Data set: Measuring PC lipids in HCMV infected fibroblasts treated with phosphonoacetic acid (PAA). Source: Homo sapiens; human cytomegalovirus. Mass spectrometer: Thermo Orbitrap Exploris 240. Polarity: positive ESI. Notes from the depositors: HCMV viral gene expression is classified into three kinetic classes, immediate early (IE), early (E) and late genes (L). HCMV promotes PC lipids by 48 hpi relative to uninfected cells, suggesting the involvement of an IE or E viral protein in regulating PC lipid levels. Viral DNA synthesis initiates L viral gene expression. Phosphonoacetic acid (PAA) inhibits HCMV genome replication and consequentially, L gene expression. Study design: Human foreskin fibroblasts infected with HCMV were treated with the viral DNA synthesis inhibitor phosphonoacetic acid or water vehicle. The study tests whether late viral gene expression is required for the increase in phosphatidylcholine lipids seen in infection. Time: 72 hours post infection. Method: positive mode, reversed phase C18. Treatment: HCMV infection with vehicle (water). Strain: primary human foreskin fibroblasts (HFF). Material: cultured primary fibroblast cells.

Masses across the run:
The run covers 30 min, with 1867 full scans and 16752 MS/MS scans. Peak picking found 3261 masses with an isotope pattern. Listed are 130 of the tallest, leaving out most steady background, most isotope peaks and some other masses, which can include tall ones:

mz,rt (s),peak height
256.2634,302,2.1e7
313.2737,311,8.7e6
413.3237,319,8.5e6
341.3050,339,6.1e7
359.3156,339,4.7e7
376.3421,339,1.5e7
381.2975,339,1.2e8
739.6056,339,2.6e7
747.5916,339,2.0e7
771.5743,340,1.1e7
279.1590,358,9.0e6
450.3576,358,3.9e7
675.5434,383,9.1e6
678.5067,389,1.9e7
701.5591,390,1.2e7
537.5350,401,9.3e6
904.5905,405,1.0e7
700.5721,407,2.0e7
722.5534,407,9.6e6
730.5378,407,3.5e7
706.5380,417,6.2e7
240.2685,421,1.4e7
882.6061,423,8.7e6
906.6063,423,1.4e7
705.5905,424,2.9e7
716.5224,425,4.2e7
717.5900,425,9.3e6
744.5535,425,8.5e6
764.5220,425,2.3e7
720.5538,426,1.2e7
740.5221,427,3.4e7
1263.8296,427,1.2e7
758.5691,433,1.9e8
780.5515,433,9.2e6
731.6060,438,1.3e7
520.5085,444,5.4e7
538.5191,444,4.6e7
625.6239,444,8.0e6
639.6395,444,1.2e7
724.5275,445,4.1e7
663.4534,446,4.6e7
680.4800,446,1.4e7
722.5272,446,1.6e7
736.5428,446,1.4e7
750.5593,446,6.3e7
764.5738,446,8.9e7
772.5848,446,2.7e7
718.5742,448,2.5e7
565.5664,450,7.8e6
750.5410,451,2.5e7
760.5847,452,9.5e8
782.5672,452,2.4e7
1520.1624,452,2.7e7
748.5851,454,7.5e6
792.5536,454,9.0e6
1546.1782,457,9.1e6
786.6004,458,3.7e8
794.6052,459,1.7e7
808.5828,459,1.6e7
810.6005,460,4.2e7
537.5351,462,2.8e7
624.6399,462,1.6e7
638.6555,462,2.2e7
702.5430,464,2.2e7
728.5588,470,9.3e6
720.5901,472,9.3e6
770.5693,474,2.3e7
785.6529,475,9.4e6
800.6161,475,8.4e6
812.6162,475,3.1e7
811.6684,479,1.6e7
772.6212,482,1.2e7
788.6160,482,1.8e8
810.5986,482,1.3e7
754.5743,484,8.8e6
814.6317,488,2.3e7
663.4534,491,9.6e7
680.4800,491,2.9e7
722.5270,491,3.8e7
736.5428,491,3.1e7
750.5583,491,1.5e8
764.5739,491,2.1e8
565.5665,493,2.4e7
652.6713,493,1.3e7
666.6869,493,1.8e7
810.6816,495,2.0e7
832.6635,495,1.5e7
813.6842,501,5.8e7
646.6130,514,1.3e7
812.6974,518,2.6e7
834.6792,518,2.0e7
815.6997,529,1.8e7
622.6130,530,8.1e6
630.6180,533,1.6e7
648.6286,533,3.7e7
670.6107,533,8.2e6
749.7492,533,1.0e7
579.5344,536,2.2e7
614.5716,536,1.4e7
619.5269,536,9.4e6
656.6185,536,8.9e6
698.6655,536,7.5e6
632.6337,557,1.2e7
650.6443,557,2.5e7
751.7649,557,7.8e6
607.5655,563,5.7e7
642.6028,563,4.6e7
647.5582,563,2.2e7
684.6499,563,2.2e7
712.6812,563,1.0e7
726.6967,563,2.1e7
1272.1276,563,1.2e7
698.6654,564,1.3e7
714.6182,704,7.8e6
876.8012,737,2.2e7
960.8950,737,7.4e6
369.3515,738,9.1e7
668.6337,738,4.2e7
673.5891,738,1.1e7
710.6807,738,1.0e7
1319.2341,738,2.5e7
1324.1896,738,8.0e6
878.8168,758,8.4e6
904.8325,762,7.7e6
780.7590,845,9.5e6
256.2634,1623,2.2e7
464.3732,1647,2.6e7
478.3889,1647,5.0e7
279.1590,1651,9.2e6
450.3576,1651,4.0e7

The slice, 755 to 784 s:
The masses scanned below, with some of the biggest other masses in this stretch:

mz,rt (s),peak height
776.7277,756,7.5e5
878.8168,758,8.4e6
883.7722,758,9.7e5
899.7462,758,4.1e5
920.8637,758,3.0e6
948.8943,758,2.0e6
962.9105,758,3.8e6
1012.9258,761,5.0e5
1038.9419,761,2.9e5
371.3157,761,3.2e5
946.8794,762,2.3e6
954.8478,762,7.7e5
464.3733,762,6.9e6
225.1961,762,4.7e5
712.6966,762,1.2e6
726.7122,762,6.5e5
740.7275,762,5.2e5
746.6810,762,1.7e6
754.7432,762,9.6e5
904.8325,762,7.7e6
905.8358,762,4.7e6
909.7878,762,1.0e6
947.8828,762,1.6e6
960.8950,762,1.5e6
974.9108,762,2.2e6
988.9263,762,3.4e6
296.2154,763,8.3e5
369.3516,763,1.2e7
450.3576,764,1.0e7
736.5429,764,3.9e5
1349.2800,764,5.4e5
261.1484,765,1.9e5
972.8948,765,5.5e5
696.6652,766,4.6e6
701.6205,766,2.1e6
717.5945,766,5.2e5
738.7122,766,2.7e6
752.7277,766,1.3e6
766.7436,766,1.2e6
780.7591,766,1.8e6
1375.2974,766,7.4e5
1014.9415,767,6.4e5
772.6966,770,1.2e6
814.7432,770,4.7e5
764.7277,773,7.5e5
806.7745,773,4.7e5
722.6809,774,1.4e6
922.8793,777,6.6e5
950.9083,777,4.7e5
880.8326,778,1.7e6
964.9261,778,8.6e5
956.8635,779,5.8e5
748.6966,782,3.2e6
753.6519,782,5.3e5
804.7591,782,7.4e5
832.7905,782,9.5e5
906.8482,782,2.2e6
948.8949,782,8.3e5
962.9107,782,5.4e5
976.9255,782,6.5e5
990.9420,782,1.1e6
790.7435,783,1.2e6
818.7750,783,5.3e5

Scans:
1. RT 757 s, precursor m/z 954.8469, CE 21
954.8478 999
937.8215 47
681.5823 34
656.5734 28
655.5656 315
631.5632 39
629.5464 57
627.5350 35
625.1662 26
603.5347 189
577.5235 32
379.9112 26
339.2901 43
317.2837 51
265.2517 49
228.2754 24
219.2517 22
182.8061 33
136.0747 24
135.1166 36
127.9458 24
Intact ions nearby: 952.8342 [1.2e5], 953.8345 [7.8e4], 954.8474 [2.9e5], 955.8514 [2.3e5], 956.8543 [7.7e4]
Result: Lipid: TG 58:5 (C61H108O6, [M+NH4]+).
Assigned peaks:
- 135.1166: C10H15+
- 136.0747: C8H10NO+
- 265.2517: C18H33O+
- 317.2837: C22H37O+
- 339.2901: C21H39O3+
- 603.5347: C39H71O4+
- 627.5350: C41H71O4+
- 655.5656: C43H75O4+
- 681.5823: C45H77O4+
- 937.8215: C61H109O6+ loss of NH3
- 954.8478: precursor

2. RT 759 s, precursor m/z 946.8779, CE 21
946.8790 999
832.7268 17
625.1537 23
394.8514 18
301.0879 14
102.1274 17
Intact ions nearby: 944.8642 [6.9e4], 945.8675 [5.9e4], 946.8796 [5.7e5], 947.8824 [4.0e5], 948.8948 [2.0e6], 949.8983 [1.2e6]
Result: Ion formula probably C60H116NO6+. This scan alone may not settle the call.

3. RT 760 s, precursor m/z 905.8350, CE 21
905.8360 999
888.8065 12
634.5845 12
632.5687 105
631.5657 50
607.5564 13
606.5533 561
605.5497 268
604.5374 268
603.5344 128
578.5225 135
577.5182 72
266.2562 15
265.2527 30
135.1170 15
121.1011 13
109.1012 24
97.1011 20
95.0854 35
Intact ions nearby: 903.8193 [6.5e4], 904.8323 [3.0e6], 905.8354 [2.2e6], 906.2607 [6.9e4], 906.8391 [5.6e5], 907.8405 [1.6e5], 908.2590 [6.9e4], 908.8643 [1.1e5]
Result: Composition C57H110NO6+; not identified further. The selected precursor is its M+1 isotope peak.

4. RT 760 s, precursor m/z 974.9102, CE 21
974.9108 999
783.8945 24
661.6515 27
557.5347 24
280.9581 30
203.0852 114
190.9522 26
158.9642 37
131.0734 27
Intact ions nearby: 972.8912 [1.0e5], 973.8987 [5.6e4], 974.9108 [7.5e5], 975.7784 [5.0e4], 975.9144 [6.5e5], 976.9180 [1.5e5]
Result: Ion formula probably C62H120NO6+. This scan alone may not settle the call.

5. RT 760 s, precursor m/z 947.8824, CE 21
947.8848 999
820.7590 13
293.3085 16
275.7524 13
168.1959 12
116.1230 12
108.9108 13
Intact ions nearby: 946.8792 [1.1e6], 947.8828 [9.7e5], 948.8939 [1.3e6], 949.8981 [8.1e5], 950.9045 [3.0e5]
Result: Ion formula probably C60H116NO6+. The selected precursor is its M+1 isotope peak.

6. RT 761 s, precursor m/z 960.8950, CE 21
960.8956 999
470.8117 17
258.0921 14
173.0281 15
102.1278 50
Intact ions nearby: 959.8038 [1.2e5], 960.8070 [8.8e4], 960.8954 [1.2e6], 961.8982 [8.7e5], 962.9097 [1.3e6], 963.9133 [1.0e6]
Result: Ion formula probably C61H118NO6+. This scan alone may not settle the call. (p = 0.76)

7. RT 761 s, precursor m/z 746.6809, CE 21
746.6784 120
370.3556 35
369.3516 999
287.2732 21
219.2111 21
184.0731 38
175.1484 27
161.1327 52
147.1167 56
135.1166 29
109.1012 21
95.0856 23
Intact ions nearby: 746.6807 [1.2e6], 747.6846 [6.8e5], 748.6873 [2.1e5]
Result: Fragments are those of a cholesteryl ester. Mass fits CE 24:4, C51H84O2, as [M+NH4]+. The chain is known only by its carbons and double bonds.
Assigned peaks:
- 147.1167: C11H15+
- 161.1327: C12H17+
- 369.3516: C27H45+
- 746.6784: precursor

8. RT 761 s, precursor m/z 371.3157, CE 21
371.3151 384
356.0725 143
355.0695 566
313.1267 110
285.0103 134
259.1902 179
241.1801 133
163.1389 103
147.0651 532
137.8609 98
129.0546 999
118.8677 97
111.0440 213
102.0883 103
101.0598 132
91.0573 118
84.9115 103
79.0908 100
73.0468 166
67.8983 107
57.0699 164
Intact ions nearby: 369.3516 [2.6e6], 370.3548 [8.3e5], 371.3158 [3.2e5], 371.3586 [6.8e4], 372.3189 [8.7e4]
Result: Composition C22H43O4+; not identified further. This scan alone may not settle the call. (p = 0.94).
Assigned peaks:
- 57.0699: C4H9+
- 101.0598: C5H9O2+
- 111.0440: C6H7O2+
- 129.0546: C6H9O3+
- 147.0651: C6H11O4+
- 241.1801: C14H25O3+
- 259.1902: C14H27O4+
- 371.3151: precursor

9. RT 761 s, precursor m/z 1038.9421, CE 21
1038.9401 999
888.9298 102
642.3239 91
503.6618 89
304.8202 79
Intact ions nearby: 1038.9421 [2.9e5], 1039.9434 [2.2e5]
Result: Ion formula probably C67H124NO6+.

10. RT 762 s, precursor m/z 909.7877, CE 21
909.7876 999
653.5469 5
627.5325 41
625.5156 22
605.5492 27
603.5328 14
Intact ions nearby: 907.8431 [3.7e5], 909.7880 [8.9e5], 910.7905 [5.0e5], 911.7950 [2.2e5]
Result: Ion formula probably C57H106NaO6+.
Assigned peaks:
- 625.5156: C39H70NaO4+
- 627.5325: C39H72NaO4+
- 653.5469: C41H74NaO4+
- 909.7876: precursor

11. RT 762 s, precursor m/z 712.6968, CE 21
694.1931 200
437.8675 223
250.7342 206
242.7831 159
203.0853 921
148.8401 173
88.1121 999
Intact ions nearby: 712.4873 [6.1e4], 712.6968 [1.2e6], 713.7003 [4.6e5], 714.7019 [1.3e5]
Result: Ion formula probably C48H90NO2+. This scan alone may not settle the call.

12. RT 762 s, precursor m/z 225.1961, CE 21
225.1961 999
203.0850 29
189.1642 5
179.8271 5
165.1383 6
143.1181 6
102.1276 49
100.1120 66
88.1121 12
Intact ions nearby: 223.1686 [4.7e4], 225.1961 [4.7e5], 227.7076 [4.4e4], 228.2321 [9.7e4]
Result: Likely Dicyclohexylurea, O=C(NC1CCCCC1)NC1CCCCC1 (C13H24N2O, [M+H]+). (p = 0.90). Likely class: Organic carbonic acids and derivatives.
Assigned peaks:
- 88.1121: C5H14N+
- 100.1120: C6H14N+ (*NC1CCCCC1)
- 102.1276: C6H16N+
- 143.1181: C7H15N2O+ (*NC(=O)NC1CCCCC1)
- 165.1383: C10H17N2+ loss of C3H8O
- 225.1961: precursor
Ranked candidates for C13H24N2O [M+H]+:
- Dicyclohexylurea, O=C(NC1CCCCC1)NC1CCCCC1: 0.90
- none of these: 0.10

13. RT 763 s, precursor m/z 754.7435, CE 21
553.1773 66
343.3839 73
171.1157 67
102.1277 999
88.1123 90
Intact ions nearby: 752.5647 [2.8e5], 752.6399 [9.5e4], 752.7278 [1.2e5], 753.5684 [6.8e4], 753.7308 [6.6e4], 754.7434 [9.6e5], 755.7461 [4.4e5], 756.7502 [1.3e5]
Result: Ion formula probably C51H96NO2+. (p = 0.81)

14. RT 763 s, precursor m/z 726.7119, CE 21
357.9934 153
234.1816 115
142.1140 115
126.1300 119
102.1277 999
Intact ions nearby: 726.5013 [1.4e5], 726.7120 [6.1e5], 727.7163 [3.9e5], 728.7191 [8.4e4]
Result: Formula candidates: C49H92NO2+ 0.41.

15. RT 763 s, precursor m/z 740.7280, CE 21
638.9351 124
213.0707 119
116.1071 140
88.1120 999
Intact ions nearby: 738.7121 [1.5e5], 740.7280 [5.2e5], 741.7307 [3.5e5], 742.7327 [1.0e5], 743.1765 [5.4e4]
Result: Ion formula probably C50H94NO2+. (p = 0.83)

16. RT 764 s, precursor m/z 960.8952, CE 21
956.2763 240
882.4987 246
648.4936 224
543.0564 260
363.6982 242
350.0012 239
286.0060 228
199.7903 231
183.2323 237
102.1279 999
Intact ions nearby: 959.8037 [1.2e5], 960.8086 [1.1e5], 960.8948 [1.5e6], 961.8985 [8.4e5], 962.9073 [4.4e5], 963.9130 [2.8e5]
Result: Ion formula probably C61H118NO6+. Much of the strong signal is not assigned to this ion.

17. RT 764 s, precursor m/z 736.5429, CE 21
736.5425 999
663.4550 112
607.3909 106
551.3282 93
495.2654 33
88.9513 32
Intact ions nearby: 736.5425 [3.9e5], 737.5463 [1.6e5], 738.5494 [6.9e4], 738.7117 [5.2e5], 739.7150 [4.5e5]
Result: Ion formula probably C51H71NNaO+. This scan alone may not settle the call. (p = 0.81).
Assigned peaks:
- 495.2654: C35H36NaO+
- 551.3282: C39H44NaO+
- 607.3909: C43H52NaO+
- 663.4550: C47H60NaO+ loss of C4H11N
- 736.5425: precursor

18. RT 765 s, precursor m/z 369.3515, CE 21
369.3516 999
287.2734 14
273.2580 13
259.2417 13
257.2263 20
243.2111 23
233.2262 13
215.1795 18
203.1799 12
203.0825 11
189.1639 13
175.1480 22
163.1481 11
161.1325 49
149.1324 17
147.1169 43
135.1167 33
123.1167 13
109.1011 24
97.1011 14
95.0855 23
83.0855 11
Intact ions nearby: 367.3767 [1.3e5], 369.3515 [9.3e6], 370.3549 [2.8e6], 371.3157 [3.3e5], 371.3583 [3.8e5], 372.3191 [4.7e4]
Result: Composition C27H45+; not identified further. (p = 1.00). Likely class: Steroids and steroid derivatives. May be an in-source fragment.
Assigned peaks:
- 83.0855: C6H11+
- 95.0855: C7H11+
- 97.1011: C7H13+
- 109.1011: C8H13+
- 123.1167: C9H15+
- 135.1167: C10H15+
- 147.1169: C11H15+
- 149.1324: C11H17+
- 161.1325: C12H17+
- 163.1481: C12H19+
- 175.1480: C13H19+
- 189.1639: C14H21+
- 203.1799: C15H23+
- 215.1795: C16H23+
- 233.2262: C17H29+
- 243.2111: C18H27+
- 257.2263: C19H29+
- 259.2417: C19H31+
- 273.2580: C20H33+ loss of C7H12
- 287.2734: C21H35+ loss of C6H10
- 369.3516: precursor

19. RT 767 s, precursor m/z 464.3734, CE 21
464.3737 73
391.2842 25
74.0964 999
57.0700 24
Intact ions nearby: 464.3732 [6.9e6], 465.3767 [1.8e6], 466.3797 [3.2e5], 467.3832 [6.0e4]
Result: Ion formula probably C28H50NO4+. (p = 0.78).
Assigned peaks:
- 74.0964: C4H12N+
- 464.3737: precursor

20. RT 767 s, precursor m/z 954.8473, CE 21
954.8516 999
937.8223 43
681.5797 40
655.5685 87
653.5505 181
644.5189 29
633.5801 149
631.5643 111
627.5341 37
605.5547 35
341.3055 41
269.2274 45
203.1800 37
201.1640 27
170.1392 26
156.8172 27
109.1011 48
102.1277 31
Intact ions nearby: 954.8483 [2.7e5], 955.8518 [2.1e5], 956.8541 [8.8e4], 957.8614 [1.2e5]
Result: Composition C61H112NO6+; not identified further. (p = 1.00). Likely class: Glycerolipids.
Assigned peaks:
- 109.1011: C8H13+
- 201.1640: C15H21+
- 203.1800: C15H23+
- 341.3055: C21H41O3+
- 605.5547: C42H71NO+•
- 627.5341: C41H71O4+
- 631.5643: C41H75O4+
- 633.5801: C41H77O4+
- 653.5505: C43H73O4+
- 681.5797: C45H77O4+
- 937.8223: C61H109O6+ loss of NH3
- 954.8516: precursor

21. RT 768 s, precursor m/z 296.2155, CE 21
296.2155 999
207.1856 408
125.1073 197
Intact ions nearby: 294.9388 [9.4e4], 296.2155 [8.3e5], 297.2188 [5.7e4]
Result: Ion formula probably C16H30N3S+. (p = 0.52).
Assigned peaks:
- 125.1073: C7H13N2+
- 207.1856: C13H23N2+ loss of C3H7NS
- 296.2155: precursor

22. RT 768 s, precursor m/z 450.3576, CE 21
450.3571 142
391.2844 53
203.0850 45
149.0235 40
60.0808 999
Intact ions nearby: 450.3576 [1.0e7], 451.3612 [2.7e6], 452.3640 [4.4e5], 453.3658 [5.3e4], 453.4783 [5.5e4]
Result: Composition C27H48NO4+; not identified further. (p = 0.97).
Assigned peaks:
- 60.0808: C3H10N+
- 149.0235: C8H5O3+
- 391.2844: C24H39O4+ loss of C3H9N
- 450.3571: precursor

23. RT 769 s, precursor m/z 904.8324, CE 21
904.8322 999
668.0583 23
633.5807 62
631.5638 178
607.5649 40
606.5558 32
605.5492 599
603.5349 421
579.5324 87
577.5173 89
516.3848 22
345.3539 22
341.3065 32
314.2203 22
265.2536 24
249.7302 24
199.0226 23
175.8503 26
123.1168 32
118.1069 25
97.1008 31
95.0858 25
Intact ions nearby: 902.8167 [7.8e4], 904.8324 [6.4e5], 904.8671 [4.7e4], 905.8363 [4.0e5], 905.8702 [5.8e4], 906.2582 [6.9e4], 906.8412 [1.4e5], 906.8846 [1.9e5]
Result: triacylglycerol; TG 54:2; C57H106O6; [M+NH4]+.
Assigned peaks:
- 95.0858: C7H11+
- 97.1008: C7H13+
- 123.1168: C9H15+
- 577.5173: C37H69O4+
- 603.5349: C39H71O4+
- 605.5492: C39H73O4+
- 607.5649: C39H75O4+
- 633.5807: C41H77O4+
- 904.8322: precursor

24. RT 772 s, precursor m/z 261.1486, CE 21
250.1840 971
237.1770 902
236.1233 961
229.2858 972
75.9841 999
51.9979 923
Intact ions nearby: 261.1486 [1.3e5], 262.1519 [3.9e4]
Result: Composition C16H21O3+; not identified further. Another ion of the same compound would help confirm this.

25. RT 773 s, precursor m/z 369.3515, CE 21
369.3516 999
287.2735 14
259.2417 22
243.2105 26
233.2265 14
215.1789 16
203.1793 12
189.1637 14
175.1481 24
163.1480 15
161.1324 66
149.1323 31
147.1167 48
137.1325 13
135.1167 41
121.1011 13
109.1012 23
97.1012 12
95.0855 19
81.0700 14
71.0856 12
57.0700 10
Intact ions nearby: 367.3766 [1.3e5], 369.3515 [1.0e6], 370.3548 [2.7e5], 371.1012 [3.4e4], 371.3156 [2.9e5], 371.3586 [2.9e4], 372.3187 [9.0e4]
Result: Composition C27H45+; not identified further. (p = 1.00). Likely class: Steroids and steroid derivatives. May be an in-source fragment.
Assigned peaks:
- 57.0700: C4H9+
- 71.0856: C5H11+
- 81.0700: C6H9+
- 95.0855: C7H11+
- 97.1012: C7H13+
- 109.1012: C8H13+
- 121.1011: C9H13+
- 135.1167: C10H15+
- 137.1325: C10H17+
- 147.1167: C11H15+
- 149.1323: C11H17+
- 161.1324: C12H17+
- 163.1480: C12H19+
- 175.1481: C13H19+
- 189.1637: C14H21+
- 203.1793: C15H23+
- 215.1789: C16H23+
- 233.2265: C17H29+
- 243.2105: C18H27+
- 259.2417: C19H31+
- 287.2735: C21H35+ loss of C6H10
- 369.3516: precursor

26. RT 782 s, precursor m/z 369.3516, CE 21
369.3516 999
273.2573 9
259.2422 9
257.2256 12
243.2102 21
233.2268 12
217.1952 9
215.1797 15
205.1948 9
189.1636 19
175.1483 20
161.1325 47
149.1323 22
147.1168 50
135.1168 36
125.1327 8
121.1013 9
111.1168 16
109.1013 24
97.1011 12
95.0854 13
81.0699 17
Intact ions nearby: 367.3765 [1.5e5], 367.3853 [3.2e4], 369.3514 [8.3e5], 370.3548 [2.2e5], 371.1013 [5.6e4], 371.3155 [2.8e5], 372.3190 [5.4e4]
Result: Composition C27H45+; not identified further. (p = 1.00). Likely class: Steroids and steroid derivatives. May be an in-source fragment.
Assigned peaks:
- 81.0699: C6H9+
- 95.0854: C7H11+
- 97.1011: C7H13+
- 109.1013: C8H13+
- 111.1168: C8H15+
- 121.1013: C9H13+
- 125.1327: C9H17+
- 135.1168: C10H15+
- 147.1168: C11H15+
- 149.1323: C11H17+
- 161.1325: C12H17+
- 175.1483: C13H19+
- 189.1636: C14H21+
- 205.1948: C15H25+
- 215.1797: C16H23+
- 217.1952: C16H25+
- 233.2268: C17H29+
- 243.2102: C18H27+
- 257.2256: C19H29+
- 259.2422: C19H31+
- 273.2573: C20H33+ loss of C7H12
- 369.3516: precursor

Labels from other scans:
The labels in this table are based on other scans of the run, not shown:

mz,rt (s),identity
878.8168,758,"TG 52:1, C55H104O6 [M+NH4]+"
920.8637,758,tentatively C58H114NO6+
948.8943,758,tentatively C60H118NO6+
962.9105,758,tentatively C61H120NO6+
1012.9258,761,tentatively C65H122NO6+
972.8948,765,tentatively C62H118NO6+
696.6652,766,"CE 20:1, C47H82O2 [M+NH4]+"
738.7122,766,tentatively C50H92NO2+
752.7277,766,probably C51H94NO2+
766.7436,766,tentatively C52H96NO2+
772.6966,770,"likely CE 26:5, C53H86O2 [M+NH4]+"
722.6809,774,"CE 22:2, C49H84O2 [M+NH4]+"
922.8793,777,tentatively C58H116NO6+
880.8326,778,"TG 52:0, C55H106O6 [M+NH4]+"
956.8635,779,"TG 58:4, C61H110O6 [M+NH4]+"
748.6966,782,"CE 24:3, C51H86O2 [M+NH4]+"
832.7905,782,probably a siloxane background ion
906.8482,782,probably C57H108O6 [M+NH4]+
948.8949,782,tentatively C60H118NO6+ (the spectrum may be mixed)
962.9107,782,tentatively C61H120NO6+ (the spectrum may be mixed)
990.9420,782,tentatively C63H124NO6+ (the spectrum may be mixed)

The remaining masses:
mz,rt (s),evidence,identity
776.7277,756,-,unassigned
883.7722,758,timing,probably [M+Na]+ of the molecule that gives 878.8168 (TG 52:1)
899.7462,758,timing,probably [M+K]+ of the molecule that gives 878.8168 (TG 52:1)
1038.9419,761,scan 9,tentatively C67H124NO6+
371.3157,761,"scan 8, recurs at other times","probably C22H43O4+ (perhaps background, or a peak's tail)"
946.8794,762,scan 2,tentatively C60H116NO6+
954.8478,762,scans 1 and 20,"TG 58:5, C61H108O6 [M+NH4]+"
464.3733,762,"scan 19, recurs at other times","tentatively C28H50NO4+ (perhaps background, or a peak's tail)"
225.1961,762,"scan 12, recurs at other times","likely Dicyclohexylurea, C13H24N2O [M+H]+, usually a lab contaminant (perhaps background, or a peak's tail)"
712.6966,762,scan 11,tentatively C48H90NO2+
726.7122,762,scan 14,unassigned
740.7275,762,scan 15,tentatively C50H94NO2+
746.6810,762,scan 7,"CE 24:4, C51H84O2 [M+NH4]+"
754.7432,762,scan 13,tentatively C51H96NO2+
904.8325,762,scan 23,"TG 54:2, C57H106O6 [M+NH4]+"
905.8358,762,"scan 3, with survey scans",probably an isotope peak of 904.8325
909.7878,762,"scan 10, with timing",probably [M+Na]+ of the molecule that gives 904.8325 (TG 54:2)
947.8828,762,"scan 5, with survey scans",probably an isotope peak of 946.8794
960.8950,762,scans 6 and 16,tentatively C61H118NO6+
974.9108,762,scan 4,tentatively C62H120NO6+
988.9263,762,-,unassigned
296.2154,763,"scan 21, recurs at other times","tentatively C16H30N3S+ (perhaps background, or a peak's tail)"
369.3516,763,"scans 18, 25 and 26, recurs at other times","C27H45+ (perhaps background, or a peak's tail)"
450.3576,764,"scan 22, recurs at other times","C27H48NO4+ (perhaps background, or a peak's tail)"
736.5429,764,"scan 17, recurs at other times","tentatively C51H71NNaO+ (perhaps background, or a peak's tail)"
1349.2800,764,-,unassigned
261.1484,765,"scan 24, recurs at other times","probably C16H21O3+ (perhaps background, or a peak's tail)"
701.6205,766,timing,probably [M+Na]+ of the molecule that gives 696.6652 (CE 20:1)
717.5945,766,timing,probably [M+K]+ of the molecule that gives 696.6652 (CE 20:1)
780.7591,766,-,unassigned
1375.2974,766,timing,probably [2M+NH4]+ of the molecule that gives 696.6652 (CE 20:1)
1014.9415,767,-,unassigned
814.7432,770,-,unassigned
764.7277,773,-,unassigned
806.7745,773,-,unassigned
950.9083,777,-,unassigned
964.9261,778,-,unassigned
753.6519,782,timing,probably [M+Na]+ of the molecule that gives 748.6966 (CE 24:3)
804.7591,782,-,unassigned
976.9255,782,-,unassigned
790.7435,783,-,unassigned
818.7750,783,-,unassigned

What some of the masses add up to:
- At 758 s, 3 masses probably come from one molecule, TG 52:1 (C55H104O6): 878.8168 [M+NH4]+, 883.7722 [M+Na]+ and 899.7462 [M+K]+.
- At 762 s, 2 masses probably come from one molecule, TG 54:2 (C57H106O6): 904.8325 [M+NH4]+ and 909.7878 [M+Na]+.
- At 766 s, 4 masses probably come from one molecule, CE 20:1 (C47H82O2): 696.6652 [M+NH4]+, 701.6205 [M+Na]+, 717.5945 [M+K]+ and 1375.2974 [2M+NH4]+.
- At 782 s, 2 masses probably come from one molecule, CE 24:3 (C51H86O2): 748.6966 [M+NH4]+ and 753.6519 [M+Na]+.